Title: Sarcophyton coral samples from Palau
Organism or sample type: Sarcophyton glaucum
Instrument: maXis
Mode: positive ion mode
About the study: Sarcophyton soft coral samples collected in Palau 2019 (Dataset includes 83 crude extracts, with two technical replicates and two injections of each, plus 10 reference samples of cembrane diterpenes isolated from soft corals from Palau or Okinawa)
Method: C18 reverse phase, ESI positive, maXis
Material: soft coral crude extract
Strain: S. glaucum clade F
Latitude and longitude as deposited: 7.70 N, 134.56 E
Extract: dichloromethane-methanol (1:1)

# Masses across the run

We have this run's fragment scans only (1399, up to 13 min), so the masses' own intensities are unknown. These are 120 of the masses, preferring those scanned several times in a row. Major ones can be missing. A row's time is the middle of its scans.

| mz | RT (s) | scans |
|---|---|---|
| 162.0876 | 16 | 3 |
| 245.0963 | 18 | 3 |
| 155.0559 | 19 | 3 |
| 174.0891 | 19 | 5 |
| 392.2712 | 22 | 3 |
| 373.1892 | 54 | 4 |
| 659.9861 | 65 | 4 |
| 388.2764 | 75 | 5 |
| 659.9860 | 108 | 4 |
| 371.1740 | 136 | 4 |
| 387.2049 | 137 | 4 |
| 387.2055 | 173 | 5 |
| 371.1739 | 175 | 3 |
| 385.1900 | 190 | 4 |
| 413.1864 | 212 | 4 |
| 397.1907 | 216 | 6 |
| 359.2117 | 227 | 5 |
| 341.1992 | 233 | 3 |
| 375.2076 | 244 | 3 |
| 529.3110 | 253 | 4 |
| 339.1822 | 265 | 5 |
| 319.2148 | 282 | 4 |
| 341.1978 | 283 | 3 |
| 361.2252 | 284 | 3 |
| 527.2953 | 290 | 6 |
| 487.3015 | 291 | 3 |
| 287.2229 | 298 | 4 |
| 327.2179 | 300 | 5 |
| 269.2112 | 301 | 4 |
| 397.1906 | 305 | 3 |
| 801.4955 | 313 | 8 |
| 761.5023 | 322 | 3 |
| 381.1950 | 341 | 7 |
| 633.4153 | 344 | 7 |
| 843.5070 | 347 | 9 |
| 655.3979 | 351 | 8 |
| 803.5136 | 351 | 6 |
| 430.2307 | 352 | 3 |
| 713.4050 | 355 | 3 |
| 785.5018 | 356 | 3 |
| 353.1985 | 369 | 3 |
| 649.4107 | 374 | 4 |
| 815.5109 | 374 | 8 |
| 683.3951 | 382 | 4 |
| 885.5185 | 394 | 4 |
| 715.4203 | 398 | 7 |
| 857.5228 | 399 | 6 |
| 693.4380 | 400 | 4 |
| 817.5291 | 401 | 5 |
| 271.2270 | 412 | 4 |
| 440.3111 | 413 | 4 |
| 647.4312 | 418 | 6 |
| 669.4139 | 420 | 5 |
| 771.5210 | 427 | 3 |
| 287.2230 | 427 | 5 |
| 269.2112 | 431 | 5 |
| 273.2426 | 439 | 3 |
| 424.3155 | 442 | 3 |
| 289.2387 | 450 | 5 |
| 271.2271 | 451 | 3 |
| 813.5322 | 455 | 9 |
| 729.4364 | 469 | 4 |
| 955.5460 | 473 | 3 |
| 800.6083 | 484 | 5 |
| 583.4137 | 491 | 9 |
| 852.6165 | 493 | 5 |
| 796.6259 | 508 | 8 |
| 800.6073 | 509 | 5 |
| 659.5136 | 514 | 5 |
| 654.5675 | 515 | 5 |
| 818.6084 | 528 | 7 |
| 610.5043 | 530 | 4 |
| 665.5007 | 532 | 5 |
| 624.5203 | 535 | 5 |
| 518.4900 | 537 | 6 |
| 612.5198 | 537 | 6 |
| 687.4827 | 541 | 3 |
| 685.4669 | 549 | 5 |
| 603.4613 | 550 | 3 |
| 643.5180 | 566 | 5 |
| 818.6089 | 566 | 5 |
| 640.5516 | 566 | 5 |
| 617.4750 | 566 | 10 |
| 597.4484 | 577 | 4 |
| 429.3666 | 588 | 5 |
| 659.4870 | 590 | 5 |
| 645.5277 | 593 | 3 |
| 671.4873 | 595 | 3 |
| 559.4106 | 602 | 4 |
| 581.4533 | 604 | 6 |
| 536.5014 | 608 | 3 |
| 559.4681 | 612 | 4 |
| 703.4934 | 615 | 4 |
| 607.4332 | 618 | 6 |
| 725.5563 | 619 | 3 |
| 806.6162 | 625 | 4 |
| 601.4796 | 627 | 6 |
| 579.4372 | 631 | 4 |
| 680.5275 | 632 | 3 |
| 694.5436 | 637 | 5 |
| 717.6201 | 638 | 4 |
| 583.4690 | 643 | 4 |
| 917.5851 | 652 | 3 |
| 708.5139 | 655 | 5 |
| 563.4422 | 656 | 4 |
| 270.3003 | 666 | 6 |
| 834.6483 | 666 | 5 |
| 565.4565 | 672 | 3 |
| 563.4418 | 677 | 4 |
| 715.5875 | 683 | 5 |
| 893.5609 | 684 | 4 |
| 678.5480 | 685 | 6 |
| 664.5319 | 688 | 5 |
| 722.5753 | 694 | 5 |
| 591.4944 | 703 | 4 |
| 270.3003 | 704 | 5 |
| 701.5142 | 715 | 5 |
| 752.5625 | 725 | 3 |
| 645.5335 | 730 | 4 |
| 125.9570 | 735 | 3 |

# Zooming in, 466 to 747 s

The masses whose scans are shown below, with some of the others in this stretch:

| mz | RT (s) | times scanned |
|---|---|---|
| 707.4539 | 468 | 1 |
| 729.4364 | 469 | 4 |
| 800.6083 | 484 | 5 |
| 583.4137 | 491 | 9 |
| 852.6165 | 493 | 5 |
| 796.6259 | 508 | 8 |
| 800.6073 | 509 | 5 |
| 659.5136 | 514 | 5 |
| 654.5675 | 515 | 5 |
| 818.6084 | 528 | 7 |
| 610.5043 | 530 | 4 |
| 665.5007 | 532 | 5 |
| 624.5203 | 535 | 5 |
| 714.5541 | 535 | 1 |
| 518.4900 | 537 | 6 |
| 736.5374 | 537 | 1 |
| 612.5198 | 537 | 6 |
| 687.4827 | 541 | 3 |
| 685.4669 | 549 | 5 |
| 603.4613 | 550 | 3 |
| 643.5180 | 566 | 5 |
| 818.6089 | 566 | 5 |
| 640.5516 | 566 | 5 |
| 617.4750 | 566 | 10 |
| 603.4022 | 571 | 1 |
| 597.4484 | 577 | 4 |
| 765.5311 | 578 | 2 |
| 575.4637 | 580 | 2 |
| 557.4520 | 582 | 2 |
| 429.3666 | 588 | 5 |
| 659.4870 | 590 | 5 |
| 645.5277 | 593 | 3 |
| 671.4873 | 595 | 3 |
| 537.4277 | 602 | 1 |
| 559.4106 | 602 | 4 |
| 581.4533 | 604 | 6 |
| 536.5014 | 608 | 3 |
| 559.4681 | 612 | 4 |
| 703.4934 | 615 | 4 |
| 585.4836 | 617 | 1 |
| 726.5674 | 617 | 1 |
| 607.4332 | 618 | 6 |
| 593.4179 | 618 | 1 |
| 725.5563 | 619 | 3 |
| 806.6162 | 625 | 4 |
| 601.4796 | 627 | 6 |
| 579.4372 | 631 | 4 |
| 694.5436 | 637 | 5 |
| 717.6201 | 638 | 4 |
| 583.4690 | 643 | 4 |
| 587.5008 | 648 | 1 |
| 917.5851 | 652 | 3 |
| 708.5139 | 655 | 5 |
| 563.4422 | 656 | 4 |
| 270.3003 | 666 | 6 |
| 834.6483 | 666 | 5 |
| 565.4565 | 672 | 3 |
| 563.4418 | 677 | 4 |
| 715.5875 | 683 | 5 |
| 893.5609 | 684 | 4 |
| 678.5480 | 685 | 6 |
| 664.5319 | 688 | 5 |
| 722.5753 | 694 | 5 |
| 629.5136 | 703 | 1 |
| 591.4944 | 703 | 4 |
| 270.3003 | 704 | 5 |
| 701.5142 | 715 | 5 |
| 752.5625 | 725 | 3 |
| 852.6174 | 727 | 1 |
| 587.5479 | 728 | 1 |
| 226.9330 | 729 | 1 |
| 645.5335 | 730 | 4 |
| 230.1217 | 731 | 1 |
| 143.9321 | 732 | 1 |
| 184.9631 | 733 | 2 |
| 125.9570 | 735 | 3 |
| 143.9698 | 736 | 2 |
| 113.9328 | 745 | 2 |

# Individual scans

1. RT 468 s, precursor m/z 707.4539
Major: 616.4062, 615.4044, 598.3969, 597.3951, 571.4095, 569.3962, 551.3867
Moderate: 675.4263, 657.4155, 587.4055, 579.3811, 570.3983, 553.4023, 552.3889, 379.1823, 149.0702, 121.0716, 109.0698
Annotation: Losses from the precursor: CH4O to 675.4263. Formula: undetermined. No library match.

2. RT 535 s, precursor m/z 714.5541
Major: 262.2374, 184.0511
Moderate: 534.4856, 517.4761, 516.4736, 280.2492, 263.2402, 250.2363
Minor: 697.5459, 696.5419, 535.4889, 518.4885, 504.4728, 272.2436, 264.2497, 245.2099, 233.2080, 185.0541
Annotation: Probably HexCer 34:2;O3, C40H75NO9, as [M+H]+.
Peak formulas, by exact mass:
184.0511: C12H8O2+•
262.2374: C14H32NO3+
696.5419: C40H74NO8+ (loss of H2O)

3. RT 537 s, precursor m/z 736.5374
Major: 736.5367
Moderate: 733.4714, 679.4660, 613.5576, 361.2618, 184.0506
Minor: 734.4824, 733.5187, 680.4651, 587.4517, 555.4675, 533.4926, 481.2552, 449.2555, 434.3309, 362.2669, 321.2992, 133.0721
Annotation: Appears at about the same time as scan 2, and the two masses fit one molecule, C40H75NO9, as [M+H]+ there and [M+Na]+ here. The ion is then C40H75NNaO9+.

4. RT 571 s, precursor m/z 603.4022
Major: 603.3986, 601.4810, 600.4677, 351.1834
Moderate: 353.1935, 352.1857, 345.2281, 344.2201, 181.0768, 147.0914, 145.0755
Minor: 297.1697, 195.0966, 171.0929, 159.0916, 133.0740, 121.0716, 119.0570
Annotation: Fragments with one fitting formula: 159.0916 C10H11N2+, 147.0914 C9H11N2+, 145.0755 C9H9N2+. Formula: undetermined. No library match.

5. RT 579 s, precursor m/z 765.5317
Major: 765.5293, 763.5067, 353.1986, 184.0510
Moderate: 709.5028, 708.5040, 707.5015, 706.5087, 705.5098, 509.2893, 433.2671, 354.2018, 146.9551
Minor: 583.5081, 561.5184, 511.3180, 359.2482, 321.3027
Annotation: Losses from the precursor: C2H4O2 to 705.5098. Formula: undetermined. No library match.

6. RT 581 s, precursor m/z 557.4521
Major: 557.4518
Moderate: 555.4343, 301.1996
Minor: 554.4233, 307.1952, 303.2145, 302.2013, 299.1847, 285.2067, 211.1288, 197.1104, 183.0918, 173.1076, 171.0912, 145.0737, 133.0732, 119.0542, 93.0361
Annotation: Fragments with one fitting formula: 173.1076 C11H13N2+, 171.0912 C11H11N2+. Formula: undetermined. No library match.

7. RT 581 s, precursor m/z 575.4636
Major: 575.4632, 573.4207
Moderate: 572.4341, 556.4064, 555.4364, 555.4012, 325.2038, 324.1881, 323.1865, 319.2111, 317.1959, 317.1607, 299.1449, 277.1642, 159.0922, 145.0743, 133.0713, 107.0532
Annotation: Fragments with one fitting formula: 159.0922 C10H11N2+. Formula: undetermined. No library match.

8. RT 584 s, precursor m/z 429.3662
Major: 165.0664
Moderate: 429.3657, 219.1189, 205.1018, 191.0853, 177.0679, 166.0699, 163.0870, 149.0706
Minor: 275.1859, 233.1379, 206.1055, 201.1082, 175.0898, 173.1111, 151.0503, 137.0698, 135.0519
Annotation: Formula: undetermined. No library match.

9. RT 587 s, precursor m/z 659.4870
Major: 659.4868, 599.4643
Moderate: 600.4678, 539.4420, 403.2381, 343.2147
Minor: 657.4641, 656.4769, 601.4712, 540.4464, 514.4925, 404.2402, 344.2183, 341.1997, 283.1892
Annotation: Tentative composition C38H68NaO7+.
Peak formulas, by exact mass:
539.4420: C34H60NaO3+
599.4643: C36H64NaO5+ (loss of C2H4O2)
659.4868: precursor

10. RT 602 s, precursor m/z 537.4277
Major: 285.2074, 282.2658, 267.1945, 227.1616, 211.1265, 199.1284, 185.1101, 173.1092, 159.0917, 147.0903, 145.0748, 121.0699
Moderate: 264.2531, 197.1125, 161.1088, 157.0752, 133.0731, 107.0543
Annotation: Fragments with one fitting formula: 159.0917 C10H11N2+. Formula: undetermined. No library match.

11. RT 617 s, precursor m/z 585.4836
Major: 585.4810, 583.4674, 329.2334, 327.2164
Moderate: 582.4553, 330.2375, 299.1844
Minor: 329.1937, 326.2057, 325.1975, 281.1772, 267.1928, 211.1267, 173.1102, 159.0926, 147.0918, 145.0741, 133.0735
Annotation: Fragments with one fitting formula: 147.0918 C9H11N2+. Candidate ion formulas, none certain: C33H65N2O6+ 0.11. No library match.

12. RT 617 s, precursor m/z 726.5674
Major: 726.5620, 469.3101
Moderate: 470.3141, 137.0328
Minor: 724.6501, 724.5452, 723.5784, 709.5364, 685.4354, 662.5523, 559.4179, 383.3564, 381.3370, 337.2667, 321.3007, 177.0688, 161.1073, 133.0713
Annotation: Fragments with one fitting formula: 161.1073 C10H13N2+. Formula: undetermined. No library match.

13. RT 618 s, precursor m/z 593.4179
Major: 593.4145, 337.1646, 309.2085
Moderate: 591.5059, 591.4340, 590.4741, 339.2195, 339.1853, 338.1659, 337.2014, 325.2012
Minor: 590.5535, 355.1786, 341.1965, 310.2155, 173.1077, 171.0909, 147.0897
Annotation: Fragments with one fitting formula: 173.1077 C11H13N2+. Formula: undetermined. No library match.

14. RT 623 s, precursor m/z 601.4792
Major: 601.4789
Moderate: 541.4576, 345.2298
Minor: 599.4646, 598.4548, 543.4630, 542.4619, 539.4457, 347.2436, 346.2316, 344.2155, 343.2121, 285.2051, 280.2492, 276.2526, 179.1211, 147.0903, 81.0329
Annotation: Losses from the precursor: C2H4O2 to 541.4576. Candidate ion formulas, none certain: C33H65N2O7+ 0.27. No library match.

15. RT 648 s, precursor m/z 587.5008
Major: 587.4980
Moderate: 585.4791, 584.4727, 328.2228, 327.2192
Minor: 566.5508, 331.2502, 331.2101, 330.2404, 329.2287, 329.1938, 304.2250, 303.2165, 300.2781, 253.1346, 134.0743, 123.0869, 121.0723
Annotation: Tentative composition C36H68NaO4+. Another ion of the same compound would help confirm this.

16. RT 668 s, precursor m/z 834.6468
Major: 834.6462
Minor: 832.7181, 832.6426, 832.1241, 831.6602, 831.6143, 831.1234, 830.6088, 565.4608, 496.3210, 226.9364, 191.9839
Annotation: Tentative composition C47H89NNaO9+. Another ion of the same compound would help confirm this.

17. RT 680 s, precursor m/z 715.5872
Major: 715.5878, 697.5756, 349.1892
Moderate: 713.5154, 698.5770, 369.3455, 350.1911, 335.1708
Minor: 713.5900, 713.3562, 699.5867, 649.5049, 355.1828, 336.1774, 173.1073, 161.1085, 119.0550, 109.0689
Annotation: Losses from the precursor: H2O to 697.5756. Fragments with one fitting formula: 173.1073 C11H13N2+. Formula: undetermined. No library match.

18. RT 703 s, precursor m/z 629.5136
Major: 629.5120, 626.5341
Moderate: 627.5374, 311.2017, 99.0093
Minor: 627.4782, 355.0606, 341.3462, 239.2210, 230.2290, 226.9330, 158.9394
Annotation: Reads as inorganic or metal-containing ion.

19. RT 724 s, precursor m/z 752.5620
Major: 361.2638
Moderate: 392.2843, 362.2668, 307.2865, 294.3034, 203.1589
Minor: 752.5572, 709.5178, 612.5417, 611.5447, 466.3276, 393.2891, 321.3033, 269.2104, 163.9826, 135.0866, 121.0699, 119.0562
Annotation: Tentative composition C43H79NO7P+. A better scan would help confirm this.

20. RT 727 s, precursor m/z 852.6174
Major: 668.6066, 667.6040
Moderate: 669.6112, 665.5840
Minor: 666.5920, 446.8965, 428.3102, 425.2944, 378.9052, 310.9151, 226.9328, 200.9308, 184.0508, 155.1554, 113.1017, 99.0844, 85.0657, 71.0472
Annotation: Tentative composition C48H87NO9P+.
Peak formulas, by exact mass:
85.0657: C5H9O+
665.5840: C38H82O6P+
667.6040: C45H79O3+

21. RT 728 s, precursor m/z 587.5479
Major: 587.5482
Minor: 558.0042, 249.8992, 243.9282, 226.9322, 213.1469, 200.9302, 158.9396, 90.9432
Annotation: Reads as inorganic or metal-containing ion.

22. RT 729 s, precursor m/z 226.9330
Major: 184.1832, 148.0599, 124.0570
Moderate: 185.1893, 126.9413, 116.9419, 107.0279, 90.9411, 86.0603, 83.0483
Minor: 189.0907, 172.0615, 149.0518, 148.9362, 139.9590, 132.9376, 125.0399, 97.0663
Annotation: Reads as inorganic or metal-containing ion. A better scan would help confirm this.

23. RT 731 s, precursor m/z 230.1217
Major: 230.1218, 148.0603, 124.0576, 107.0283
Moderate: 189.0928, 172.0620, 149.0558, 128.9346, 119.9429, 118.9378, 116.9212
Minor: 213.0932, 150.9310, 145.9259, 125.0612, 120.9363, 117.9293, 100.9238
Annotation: Formula: undetermined. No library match.

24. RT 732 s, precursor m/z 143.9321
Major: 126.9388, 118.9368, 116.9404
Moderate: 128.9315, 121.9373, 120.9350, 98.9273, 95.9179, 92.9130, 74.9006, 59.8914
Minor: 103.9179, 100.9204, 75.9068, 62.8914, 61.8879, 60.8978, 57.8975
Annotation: Reads as inorganic or metal-containing ion.

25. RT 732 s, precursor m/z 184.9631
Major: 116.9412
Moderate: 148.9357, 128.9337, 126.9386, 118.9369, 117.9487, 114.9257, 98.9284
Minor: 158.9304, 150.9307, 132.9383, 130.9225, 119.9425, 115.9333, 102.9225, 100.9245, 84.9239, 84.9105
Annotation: Reads as inorganic or metal-containing ion.

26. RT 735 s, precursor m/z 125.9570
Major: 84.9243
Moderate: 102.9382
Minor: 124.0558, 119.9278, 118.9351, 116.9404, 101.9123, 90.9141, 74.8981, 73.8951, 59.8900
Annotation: Reads as inorganic or metal-containing ion.

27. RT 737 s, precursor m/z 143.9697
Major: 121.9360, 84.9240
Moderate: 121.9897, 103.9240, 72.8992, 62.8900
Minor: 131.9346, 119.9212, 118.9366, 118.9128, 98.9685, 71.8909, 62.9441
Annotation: Reads as inorganic or metal-containing ion.

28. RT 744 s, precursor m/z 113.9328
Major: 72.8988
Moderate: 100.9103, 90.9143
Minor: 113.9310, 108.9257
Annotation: Reads as inorganic or metal-containing ion.

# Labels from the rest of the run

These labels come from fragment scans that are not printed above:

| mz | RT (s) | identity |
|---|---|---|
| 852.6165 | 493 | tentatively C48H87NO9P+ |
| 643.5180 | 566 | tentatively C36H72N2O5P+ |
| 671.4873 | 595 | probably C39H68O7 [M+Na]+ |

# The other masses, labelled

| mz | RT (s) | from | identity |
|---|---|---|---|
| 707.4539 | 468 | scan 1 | no label |
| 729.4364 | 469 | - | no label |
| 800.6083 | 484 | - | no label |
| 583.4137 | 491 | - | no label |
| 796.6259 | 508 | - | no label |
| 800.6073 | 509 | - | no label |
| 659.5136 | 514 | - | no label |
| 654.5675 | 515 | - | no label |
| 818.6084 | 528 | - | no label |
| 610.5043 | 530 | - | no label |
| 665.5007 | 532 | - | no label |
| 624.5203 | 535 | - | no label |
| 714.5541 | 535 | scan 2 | likely HexCer 34:2;O3, C40H75NO9 [M+H]+ |
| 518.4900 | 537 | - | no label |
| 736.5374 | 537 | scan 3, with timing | probably [M+Na]+ of the molecule that gives 714.5541 (likely HexCer 34:2;O3) |
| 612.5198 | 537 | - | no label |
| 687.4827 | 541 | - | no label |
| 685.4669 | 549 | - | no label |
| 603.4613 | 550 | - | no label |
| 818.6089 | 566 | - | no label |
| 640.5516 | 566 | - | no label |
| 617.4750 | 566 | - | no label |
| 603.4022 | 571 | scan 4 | no label |
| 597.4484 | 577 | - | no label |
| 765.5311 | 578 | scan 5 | no label |
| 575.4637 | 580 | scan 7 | no label |
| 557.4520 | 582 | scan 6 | no label |
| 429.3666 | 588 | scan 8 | no label |
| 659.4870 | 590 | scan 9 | tentatively C38H68NaO7+ |
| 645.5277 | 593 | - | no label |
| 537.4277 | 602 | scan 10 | no label |
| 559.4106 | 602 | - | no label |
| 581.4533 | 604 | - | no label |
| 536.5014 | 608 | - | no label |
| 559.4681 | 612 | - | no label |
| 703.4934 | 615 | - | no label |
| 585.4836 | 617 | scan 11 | no label |
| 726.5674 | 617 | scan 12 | no label |
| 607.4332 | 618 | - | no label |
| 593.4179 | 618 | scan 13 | no label |
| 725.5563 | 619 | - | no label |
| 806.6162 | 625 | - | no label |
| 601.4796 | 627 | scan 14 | no label |
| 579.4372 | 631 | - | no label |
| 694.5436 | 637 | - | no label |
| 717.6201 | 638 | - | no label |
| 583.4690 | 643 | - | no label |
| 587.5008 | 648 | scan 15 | tentatively C36H68NaO4+ |
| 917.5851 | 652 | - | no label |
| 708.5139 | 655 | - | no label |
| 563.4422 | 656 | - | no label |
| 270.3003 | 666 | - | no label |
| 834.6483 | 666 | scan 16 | tentatively C47H89NNaO9+ |
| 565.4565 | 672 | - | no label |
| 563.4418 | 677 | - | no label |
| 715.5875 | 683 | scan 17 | no label |
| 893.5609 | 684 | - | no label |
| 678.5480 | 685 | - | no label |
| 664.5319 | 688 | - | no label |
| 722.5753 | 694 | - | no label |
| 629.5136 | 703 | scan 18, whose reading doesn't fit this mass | no label |
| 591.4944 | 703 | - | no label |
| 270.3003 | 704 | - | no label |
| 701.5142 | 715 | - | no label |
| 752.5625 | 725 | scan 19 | tentatively C43H79NO7P+ |
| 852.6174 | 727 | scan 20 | tentatively C48H87NO9P+ |
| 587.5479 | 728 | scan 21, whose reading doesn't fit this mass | no label |
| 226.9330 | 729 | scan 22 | probably an inorganic or metal-containing ion |
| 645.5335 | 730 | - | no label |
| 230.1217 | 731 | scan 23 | no label |
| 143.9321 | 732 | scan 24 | probably an inorganic or metal-containing ion |
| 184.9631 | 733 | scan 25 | probably an inorganic or metal-containing ion |
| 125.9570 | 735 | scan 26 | probably an inorganic or metal-containing ion |
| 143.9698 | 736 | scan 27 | probably an inorganic or metal-containing ion |
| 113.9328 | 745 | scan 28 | probably an inorganic or metal-containing ion |

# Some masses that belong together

- At 535 s, 2 masses probably come from one molecule, likely HexCer 34:2;O3 (C40H75NO9): 714.5541 [M+H]+ and 736.5374 [M+Na]+.